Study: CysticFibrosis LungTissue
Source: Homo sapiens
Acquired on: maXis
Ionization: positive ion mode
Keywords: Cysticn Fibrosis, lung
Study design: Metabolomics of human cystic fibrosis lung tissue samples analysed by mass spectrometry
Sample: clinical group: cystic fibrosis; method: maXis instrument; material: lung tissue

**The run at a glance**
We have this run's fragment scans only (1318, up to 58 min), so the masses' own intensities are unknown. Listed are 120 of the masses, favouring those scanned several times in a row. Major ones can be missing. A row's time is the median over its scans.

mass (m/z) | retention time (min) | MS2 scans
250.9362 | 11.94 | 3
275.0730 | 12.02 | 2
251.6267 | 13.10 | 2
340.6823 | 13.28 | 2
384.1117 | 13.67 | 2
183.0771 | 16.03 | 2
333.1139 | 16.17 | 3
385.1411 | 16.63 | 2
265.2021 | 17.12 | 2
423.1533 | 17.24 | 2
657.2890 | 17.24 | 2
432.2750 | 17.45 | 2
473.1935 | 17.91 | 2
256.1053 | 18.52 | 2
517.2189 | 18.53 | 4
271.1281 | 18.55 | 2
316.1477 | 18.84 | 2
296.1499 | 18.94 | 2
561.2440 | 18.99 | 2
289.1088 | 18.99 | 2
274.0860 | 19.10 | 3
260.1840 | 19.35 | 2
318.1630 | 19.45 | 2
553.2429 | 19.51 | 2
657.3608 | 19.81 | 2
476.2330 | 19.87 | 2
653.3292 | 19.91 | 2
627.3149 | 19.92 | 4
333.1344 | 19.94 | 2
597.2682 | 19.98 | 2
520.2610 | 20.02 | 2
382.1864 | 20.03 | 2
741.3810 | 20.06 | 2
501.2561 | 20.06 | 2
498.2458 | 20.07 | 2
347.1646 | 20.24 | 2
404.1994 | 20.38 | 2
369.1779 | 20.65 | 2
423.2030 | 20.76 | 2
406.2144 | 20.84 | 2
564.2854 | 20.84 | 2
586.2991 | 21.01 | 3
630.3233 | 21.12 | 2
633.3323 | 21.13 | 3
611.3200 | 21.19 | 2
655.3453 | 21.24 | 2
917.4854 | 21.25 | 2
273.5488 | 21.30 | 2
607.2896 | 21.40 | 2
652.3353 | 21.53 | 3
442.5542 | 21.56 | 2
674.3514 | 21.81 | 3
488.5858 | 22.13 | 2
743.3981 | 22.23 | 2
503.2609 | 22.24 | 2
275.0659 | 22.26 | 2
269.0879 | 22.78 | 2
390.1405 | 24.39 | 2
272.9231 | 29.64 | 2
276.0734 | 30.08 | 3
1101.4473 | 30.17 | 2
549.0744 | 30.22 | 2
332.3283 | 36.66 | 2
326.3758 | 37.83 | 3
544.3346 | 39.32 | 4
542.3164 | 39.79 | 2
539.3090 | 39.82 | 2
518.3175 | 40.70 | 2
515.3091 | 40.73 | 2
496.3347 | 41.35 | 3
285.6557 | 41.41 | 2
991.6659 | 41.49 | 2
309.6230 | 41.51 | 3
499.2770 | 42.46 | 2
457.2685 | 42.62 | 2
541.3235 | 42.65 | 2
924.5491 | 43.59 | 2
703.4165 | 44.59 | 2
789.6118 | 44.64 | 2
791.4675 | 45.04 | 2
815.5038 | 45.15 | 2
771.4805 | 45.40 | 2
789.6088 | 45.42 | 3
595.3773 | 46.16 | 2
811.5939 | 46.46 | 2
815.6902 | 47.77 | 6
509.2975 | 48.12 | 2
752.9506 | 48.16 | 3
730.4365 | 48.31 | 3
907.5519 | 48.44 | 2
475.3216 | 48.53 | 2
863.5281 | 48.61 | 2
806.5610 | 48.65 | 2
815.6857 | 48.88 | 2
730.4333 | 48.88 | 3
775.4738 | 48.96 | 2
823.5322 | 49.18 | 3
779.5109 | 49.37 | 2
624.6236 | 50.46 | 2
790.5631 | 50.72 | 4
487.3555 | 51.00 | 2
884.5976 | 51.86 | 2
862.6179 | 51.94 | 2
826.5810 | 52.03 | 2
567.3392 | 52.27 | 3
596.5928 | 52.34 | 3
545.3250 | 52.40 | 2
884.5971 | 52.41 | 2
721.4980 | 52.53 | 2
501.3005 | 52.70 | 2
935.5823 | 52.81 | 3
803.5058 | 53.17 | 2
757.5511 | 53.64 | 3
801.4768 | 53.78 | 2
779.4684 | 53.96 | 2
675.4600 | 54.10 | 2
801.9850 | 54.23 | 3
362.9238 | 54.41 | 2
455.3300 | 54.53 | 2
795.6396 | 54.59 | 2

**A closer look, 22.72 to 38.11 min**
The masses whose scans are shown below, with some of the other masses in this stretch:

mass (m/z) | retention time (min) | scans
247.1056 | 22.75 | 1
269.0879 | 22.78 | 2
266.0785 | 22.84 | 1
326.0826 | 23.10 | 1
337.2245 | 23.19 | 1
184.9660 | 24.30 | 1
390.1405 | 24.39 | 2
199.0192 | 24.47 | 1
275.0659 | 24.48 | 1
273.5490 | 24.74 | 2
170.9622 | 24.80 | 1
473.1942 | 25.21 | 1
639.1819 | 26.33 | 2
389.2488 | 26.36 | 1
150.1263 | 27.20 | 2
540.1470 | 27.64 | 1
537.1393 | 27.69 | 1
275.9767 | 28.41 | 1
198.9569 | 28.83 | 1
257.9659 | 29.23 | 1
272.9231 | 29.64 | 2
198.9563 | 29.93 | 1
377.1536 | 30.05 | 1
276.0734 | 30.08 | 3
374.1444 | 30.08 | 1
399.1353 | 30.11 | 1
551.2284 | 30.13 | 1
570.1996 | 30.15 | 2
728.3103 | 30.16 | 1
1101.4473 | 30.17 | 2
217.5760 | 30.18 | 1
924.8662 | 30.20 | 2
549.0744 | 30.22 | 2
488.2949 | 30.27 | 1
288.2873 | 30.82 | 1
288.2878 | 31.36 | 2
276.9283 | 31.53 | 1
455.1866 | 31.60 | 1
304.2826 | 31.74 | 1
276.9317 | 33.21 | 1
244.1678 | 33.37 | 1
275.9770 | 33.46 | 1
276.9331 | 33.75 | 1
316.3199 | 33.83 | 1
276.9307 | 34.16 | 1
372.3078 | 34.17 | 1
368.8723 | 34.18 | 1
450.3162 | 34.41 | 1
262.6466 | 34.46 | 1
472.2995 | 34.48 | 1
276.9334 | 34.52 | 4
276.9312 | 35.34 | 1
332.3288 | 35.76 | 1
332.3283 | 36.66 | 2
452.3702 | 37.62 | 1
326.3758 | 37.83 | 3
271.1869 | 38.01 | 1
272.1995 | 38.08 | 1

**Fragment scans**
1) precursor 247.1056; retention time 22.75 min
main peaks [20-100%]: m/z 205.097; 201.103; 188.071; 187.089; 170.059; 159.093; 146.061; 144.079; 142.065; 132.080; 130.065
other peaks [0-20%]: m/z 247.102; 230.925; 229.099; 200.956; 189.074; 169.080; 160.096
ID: [M+H]+ of C13H14N2O3, probably N-Acetyltryptophan, CC(=O)NC(Cc1c[nH]c2ccccc12)C(=O)O. Class: Carboxylic acids and derivatives.
Assigned peaks:
- 229.099: C13H13N2O2+ (loss of H2O)
- 205.097: C11H13N2O2+ (loss of C2H2O)
- 201.103: C12H13N2O+ (loss of CH2O2)
- 188.071: C11H10NO2+ (*C(Cc1c[nH]c2ccccc12)C(=O)O)
- 170.059: C11H8NO+ (loss of C2H7NO2)
- 159.093: C10H11N2+ tryptophan immonium
- 146.061: C9H8NO+ (loss of C4H7NO2)
- 144.079: C10H10N+ (loss of C3H5NO3)
- 142.065: C10H8N+ (loss of C3H7NO3)
- 132.080: C9H10N+ (*Cc1c[nH]c2ccccc12)
- 130.065: C9H8N+ indolylmethyl (quinolinium)
Structure candidates for C13H14N2O3 [M+H]+, most likely first:
- N-Acetyltryptophan, CC(=O)NC(Cc1c[nH]c2ccccc12)C(=O)O 85%
- not listed 15%

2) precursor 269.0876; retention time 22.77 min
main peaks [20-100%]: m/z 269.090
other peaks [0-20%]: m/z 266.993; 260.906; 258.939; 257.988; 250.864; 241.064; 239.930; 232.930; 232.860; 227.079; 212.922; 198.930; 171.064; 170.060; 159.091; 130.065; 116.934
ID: Elutes with scan 1, and together they fit one molecule, C13H14N2O3, as [M+H]+ there and [M+Na]+ here. That would make the ion C13H14N2NaO3+.

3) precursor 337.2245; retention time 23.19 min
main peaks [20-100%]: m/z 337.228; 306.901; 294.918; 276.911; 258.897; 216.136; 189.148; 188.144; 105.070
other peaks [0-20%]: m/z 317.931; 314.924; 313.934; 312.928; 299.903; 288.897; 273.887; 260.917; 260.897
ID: Tentative composition C22H29N2O+. Much of the strong signal is not assigned to this ion.

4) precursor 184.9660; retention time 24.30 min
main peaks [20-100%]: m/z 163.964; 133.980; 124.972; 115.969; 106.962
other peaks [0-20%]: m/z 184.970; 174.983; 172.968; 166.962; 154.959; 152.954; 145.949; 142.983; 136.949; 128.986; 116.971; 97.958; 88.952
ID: Likely inorganic or metal-containing ion.

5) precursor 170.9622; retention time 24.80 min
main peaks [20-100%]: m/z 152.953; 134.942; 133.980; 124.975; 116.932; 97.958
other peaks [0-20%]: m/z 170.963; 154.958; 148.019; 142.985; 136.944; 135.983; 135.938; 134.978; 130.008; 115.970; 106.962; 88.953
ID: Likely inorganic or metal-containing ion.

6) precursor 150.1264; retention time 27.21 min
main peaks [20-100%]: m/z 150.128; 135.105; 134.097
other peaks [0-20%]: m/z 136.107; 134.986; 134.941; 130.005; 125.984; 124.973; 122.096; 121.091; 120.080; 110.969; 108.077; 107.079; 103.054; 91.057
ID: The ion is C10H16N+. A better scan would help confirm this.
Assigned peaks:
- 150.128: precursor
- 134.097: C9H12N+ (loss of CH4)
- 122.096: C8H12N+ (loss of C2H4)
- 120.080: C8H10N+ (loss of C2H6)

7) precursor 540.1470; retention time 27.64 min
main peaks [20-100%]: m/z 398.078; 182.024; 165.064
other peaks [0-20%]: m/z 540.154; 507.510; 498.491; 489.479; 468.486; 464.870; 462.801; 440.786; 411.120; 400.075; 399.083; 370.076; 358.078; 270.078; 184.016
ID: [M+Na]+ of C23H27N5O7S; a weak lead is piperacillin, CCN1CCN(C(=O)NC(C(=O)NC2C(=O)N3C2SC(C)(C)C3C(=O)O)c2ccccc2)C(=O)C1=O or something close to it. Class: Carboxylic acids and derivatives.

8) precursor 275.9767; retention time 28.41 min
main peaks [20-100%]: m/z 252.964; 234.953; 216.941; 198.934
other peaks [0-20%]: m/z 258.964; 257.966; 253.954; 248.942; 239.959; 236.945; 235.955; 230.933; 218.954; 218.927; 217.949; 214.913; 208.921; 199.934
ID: Likely inorganic or metal-containing ion.

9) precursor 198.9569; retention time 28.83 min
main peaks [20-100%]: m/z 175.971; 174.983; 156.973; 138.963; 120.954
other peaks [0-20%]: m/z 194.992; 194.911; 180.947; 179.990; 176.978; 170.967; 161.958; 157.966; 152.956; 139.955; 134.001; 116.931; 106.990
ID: Likely inorganic or metal-containing ion.

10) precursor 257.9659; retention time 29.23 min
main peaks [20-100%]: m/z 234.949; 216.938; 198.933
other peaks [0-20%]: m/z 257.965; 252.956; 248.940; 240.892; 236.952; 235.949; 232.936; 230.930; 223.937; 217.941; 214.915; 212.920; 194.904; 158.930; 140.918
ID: Likely inorganic or metal-containing ion.

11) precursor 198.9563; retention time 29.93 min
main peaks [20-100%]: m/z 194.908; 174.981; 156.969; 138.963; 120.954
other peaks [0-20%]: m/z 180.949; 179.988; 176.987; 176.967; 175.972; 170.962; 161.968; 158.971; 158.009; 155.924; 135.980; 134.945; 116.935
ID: Likely inorganic or metal-containing ion.

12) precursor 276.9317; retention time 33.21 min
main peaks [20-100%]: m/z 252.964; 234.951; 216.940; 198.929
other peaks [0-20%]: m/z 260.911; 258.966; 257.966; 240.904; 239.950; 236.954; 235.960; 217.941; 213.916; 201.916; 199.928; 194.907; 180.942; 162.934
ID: Likely inorganic or metal-containing ion.

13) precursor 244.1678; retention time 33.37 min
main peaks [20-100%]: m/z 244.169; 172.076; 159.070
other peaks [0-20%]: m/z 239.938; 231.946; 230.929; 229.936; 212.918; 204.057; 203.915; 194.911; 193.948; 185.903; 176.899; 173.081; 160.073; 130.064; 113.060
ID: Likely formula C16H21NO ([M+H]+, ion C16H22NO+). Class: Quinolines and derivatives.
Assigned peaks:
- 244.169: precursor
- 172.076: C11H10NO+ (loss of C5H12)
- 130.064: C9H8N+ (loss of C7H14O)
Structure candidates for C16H21NO [M+H]+, most likely first:
- HHQ, CCCCCCCc1cc(=O)c2ccccc2[nH]1 20%
- 2-(5-methylhexyl)-1H-quinolin-4-one, CC(C)CCCCc1cc(=O)c2ccccc2[nH]1 16%
- not listed 64%

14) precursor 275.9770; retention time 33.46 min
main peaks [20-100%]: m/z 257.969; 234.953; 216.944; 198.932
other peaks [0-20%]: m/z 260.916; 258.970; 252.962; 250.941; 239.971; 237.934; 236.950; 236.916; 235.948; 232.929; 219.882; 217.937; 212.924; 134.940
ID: Likely inorganic or metal-containing ion.

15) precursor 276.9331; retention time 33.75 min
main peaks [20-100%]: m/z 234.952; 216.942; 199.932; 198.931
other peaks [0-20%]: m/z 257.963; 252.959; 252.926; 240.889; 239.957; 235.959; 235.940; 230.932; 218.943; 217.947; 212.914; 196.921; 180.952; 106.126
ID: Likely inorganic or metal-containing ion.

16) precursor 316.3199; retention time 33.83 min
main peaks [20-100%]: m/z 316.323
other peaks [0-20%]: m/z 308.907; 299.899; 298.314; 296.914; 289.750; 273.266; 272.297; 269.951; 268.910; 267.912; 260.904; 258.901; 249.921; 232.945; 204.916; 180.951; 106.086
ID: Tentative composition C19H42NO2+.

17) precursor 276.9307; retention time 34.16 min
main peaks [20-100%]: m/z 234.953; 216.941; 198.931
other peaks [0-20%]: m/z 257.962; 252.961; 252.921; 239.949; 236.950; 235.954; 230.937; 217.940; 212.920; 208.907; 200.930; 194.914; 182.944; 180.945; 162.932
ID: Likely inorganic or metal-containing ion.

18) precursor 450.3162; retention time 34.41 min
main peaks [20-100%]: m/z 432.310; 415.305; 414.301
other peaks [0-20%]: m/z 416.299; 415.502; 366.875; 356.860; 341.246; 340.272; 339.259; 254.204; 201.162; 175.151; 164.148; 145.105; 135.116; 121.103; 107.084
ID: [M+H]+ of C26H43NO5; best candidate, uncertain: glycodeoxycholic acid, CC(CCC(=O)NCC(=O)O)C1CCC2C3CCC4CC(O)CCC4(C)C3CC(O)C12C.
Assigned peaks:
- 432.310: C26H42NO4+ (loss of H2O)
- 414.301: C26H40NO3+ (loss of 2 H2O)
- 341.246: C23H33O2+
- 135.116: C10H15+
- 121.103: C9H13+
- 107.084: C8H11+
Structure candidates for C26H43NO5 [M+H]+, most likely first:
- glycodeoxycholic acid, CC(CCC(=O)NCC(=O)O)C1CCC2C3CCC4CC(O)CCC4(C)C3CC(O)C12C 56%
- not listed 44%

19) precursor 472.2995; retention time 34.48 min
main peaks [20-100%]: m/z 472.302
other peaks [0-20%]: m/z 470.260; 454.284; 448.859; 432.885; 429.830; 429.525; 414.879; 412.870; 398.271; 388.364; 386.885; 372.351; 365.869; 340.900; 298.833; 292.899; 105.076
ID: Appears at about the same time as scan 18, and together they fit one molecule, C26H43NO5, as [M+H]+ there and [M+Na]+ here. So this ion is probably C26H43NNaO5+.

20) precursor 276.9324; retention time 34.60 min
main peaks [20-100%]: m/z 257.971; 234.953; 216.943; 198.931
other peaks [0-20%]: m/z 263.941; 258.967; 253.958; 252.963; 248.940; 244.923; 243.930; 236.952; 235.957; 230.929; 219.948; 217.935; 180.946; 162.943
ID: Likely inorganic or metal-containing ion.

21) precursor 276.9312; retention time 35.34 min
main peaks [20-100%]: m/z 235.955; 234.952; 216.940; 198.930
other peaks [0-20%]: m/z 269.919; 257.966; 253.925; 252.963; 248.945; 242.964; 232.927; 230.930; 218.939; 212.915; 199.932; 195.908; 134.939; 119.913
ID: Likely inorganic or metal-containing ion.

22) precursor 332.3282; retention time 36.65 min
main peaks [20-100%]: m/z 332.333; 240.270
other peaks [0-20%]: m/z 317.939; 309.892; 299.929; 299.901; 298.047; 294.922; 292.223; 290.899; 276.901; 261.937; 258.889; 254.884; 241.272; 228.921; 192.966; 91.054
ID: [M]+ of C23H42N; a weak lead is Benzyl-dimethyl-tetradecylammonium, CCCCCCCCCCCCCC[N+](C)(C)Cc1ccccc1 or something close to it.

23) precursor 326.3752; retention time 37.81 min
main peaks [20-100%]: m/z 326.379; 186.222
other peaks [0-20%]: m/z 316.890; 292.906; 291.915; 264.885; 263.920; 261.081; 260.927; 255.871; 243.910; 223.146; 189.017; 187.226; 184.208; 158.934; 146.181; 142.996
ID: [M]+ of C22H48N; a weak lead is Didecyl-dimethylammonium, CCCCCCCCCC[N+](C)(C)CCCCCCCCCC or something close to it.
Assigned peaks:
- 326.379: precursor
- 186.222: C12H28N+ (loss of C10H20)
- 184.208: C12H26N+ (loss of C10H22)
Structure candidates for C22H48N [M]+, most likely first:
- Didecyl-dimethylammonium, CCCCCCCCCC[N+](C)(C)CCCCCCCCCC 33%
- not listed 67%

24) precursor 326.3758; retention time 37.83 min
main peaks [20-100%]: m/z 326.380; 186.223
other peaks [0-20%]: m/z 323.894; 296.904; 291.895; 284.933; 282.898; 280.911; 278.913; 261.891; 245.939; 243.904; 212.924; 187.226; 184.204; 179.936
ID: [M]+ of C22H48N; a weak lead is Didecyl-dimethylammonium, CCCCCCCCCC[N+](C)(C)CCCCCCCCCC or something close to it. Class: Organonitrogen compounds.
Assigned peaks:
- 326.380: precursor
- 186.223: C12H28N+ (loss of C10H20)

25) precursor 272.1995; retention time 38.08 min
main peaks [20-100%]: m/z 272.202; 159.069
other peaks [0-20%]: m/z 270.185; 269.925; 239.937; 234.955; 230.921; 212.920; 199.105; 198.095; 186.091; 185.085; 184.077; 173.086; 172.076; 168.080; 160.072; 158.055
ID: [M+H]+ of C18H25NO; best candidate, uncertain: 2-Nonylquinolin-4(1h)-One, CCCCCCCCCc1cc(=O)c2ccccc2[nH]1.
Assigned peaks:
- 272.202: precursor
- 186.091: C12H12NO+ (loss of C6H14)
- 172.076: C11H10NO+ (loss of C7H16)
Structure candidates for C18H25NO [M+H]+, most likely first:
- 2-Nonylquinolin-4(1h)-One, CCCCCCCCCc1cc(=O)c2ccccc2[nH]1 61%
- 3-methyl-2-octyl-1H-quinolin-4-one, CCCCCCCCc1[nH]c2ccccc2c(=O)c1C 4%
- not listed 35%

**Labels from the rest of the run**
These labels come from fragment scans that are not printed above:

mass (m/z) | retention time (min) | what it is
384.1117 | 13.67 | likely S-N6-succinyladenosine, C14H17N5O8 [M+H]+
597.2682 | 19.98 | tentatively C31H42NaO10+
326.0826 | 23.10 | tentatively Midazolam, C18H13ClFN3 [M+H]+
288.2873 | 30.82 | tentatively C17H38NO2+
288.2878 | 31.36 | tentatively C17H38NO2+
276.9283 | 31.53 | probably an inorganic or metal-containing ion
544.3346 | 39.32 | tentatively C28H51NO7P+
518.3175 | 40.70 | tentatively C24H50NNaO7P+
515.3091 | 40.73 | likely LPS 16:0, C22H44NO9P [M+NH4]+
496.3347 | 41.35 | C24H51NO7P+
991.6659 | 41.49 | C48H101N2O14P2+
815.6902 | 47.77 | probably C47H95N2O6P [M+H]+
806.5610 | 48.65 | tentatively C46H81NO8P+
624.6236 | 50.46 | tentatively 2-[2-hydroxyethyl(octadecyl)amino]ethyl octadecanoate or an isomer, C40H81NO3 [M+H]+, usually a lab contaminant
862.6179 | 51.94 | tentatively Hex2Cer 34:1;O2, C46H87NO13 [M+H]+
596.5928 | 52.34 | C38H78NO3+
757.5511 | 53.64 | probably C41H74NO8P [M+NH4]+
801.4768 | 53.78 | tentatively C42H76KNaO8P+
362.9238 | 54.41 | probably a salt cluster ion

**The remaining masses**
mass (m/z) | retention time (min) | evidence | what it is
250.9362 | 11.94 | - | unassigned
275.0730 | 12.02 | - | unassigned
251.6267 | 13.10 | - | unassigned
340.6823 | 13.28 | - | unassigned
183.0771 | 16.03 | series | likely a PEG-type polymer or detergent, one of a series 44.026 Da apart in neutral mass
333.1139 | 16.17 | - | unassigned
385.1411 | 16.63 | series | likely a PEG-type polymer or detergent, one of a series 44.026 Da apart in neutral mass
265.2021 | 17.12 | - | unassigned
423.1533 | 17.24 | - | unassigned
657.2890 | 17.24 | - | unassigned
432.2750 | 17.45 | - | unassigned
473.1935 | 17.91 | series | likely a PEG-type polymer or detergent, one of a series 44.026 Da apart in neutral mass
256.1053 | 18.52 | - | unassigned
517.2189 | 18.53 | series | likely a PEG-type polymer or detergent, one of a series 44.026 Da apart in neutral mass
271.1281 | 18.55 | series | likely a PEG-type polymer or detergent, one of a series 44.026 Da apart in neutral mass
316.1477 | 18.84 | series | likely a PEG-type polymer or detergent, one of a series 44.026 Da apart in neutral mass
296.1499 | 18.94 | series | likely a PEG-type polymer or detergent, one of a series 44.026 Da apart in neutral mass
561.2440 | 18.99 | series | likely a PEG-type polymer or detergent, one of a series 44.026 Da apart in neutral mass
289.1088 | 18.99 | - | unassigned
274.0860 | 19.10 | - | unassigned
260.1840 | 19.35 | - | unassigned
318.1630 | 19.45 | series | likely a PEG-type polymer or detergent, one of a series 44.026 Da apart in neutral mass
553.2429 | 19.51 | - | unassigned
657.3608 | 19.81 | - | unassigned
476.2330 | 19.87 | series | likely a PEG-type polymer or detergent, one of a series 44.026 Da apart in neutral mass
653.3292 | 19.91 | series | likely a PEG-type polymer or detergent, one of a series 44.026 Da apart in neutral mass
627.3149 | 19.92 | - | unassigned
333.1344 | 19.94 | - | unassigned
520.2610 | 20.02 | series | likely a PEG-type polymer or detergent, one of a series 44.026 Da apart in neutral mass
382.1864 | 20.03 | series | likely a PEG-type polymer or detergent, one of a series 44.026 Da apart in neutral mass
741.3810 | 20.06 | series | likely a PEG-type polymer or detergent, one of a series 44.026 Da apart in neutral mass
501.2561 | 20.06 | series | likely a PEG-type polymer or detergent, one of a series 44.026 Da apart in neutral mass
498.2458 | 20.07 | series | likely a PEG-type polymer or detergent, one of a series 44.026 Da apart in neutral mass
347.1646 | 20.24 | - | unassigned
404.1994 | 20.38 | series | likely a PEG-type polymer or detergent, one of a series 44.026 Da apart in neutral mass
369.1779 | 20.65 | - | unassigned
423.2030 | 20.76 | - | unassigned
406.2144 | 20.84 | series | likely a PEG-type polymer or detergent, one of a series 44.026 Da apart in neutral mass
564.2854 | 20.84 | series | likely a PEG-type polymer or detergent, one of a series 44.026 Da apart in neutral mass
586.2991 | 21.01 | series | likely a PEG-type polymer or detergent, one of a series 44.026 Da apart in neutral mass
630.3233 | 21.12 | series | likely a PEG-type polymer or detergent, one of a series 44.026 Da apart in neutral mass
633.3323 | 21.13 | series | likely a PEG-type polymer or detergent, one of a series 44.026 Da apart in neutral mass
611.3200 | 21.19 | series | likely a PEG-type polymer or detergent, one of a series 44.026 Da apart in neutral mass
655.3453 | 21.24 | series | likely a PEG-type polymer or detergent, one of a series 44.026 Da apart in neutral mass
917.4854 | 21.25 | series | likely a PEG-type polymer or detergent, one of a series 44.026 Da apart in neutral mass
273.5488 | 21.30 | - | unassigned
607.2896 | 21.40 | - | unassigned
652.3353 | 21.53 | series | likely a PEG-type polymer or detergent, one of a series 44.026 Da apart in neutral mass
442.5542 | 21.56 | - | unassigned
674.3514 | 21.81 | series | likely a PEG-type polymer or detergent, one of a series 44.026 Da apart in neutral mass
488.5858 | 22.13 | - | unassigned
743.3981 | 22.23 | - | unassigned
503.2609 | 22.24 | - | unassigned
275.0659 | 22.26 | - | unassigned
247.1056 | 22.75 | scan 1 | likely N-Acetyltryptophan, C13H14N2O3 [M+H]+
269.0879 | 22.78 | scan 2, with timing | probably [M+Na]+ of the molecule that gives 247.1056 (likely N-Acetyltryptophan)
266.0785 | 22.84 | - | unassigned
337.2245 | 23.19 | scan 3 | tentatively C22H29N2O+ (the spectrum may be mixed)
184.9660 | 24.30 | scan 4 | probably an inorganic or metal-containing ion
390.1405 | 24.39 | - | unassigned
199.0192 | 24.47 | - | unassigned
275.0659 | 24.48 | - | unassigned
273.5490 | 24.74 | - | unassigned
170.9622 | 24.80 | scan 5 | probably an inorganic or metal-containing ion
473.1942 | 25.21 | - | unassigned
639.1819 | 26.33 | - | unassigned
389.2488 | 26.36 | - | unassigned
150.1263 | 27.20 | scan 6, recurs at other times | probably C10H16N+ (perhaps background, or a peak's tail)
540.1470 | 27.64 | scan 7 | tentatively piperacillin or an isomer, C23H27N5O7S [M+Na]+
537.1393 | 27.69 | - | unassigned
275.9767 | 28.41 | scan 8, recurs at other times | probably an inorganic or metal-containing ion (perhaps background, or a peak's tail)
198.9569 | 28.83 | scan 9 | probably an inorganic or metal-containing ion
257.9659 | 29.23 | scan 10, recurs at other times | probably an inorganic or metal-containing ion (perhaps background, or a peak's tail)
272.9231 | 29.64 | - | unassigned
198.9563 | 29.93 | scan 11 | probably an inorganic or metal-containing ion
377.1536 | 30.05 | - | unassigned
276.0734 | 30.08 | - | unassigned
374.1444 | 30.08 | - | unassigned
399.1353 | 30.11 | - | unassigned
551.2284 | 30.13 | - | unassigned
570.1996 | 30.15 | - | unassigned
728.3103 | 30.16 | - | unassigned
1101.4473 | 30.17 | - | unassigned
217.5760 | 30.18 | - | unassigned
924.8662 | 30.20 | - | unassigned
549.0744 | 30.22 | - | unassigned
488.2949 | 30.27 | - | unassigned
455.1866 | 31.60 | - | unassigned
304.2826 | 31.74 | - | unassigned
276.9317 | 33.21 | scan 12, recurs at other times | probably an inorganic or metal-containing ion (perhaps background, or a peak's tail)
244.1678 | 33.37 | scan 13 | probably C16H21NO [M+H]+
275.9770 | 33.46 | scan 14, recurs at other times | probably an inorganic or metal-containing ion (perhaps background, or a peak's tail)
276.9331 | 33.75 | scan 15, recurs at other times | probably an inorganic or metal-containing ion (perhaps background, or a peak's tail)
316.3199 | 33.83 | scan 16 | tentatively C19H42NO2+
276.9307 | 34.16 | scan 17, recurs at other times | probably an inorganic or metal-containing ion (perhaps background, or a peak's tail)
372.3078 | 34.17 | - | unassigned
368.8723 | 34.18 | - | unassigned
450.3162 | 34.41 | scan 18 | tentatively glycodeoxycholic acid, C26H43NO5 [M+H]+
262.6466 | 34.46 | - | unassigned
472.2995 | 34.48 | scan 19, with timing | probably [M+Na]+ of the molecule that gives 450.3162 (tentatively glycodeoxycholic acid)
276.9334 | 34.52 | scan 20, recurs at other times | probably an inorganic or metal-containing ion (perhaps background, or a peak's tail)
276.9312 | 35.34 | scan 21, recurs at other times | probably an inorganic or metal-containing ion (perhaps background, or a peak's tail)
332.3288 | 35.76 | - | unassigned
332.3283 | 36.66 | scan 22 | tentatively Benzyl-dimethyl-tetradecylammonium or an isomer, C23H42N [M]+, usually a lab contaminant
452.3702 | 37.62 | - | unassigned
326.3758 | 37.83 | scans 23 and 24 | tentatively Didecyl-dimethylammonium or an isomer, C22H48N [M]+, usually a lab contaminant
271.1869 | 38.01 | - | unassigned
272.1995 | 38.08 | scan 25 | tentatively 2-Nonylquinolin-4(1h)-One, C18H25NO [M+H]+
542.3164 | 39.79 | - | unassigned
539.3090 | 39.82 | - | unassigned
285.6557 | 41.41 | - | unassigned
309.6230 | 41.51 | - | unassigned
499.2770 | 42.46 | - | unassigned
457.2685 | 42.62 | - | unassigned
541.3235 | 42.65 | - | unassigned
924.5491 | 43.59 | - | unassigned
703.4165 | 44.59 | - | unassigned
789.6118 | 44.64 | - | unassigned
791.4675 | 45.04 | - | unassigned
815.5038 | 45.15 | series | likely a PEG-type polymer or detergent, one of a series 44.026 Da apart in neutral mass
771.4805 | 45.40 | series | likely a PEG-type polymer or detergent, one of a series 44.026 Da apart in neutral mass
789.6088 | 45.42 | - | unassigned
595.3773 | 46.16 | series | likely a PEG-type polymer or detergent, one of a series 44.026 Da apart in neutral mass
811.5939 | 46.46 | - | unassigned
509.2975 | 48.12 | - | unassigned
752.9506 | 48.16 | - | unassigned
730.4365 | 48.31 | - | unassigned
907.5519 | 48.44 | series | likely a PEG-type polymer or detergent, one of a series 44.026 Da apart in neutral mass
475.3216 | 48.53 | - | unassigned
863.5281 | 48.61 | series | likely a PEG-type polymer or detergent, one of a series 44.026 Da apart in neutral mass
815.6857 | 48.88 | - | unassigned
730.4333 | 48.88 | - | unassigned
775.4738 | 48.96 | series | likely a PEG-type polymer or detergent, one of a series 44.026 Da apart in neutral mass
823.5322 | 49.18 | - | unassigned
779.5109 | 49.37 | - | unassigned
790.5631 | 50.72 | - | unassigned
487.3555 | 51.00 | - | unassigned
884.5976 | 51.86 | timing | probably [M+Na]+ of the molecule that gives 862.6179 (tentatively Hex2Cer 34:1;O2)
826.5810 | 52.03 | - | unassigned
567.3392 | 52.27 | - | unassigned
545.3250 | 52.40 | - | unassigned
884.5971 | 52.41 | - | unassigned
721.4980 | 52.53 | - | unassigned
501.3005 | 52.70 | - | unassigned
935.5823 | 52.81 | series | likely a PEG-type polymer or detergent, one of a series 44.026 Da apart in neutral mass
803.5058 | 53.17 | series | likely a PEG-type polymer or detergent, one of a series 44.026 Da apart in neutral mass
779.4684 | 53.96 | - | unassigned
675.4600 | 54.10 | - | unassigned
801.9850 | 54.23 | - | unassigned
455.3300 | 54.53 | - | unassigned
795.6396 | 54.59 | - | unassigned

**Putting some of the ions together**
- At 22.75 min, 2 masses probably come from one molecule, likely N-Acetyltryptophan (C13H14N2O3): 247.1056 [M+H]+ and 269.0879 [M+Na]+.
- At 34.41 min, 2 masses probably come from one molecule, tentatively glycodeoxycholic acid (C26H43NO5): 450.3162 [M+H]+ and 472.2995 [M+Na]+.
- At 51.94 min, 2 masses probably come from one molecule, tentatively Hex2Cer 34:1;O2 (C46H87NO13): 862.6179 [M+H]+ and 884.5976 [M+Na]+.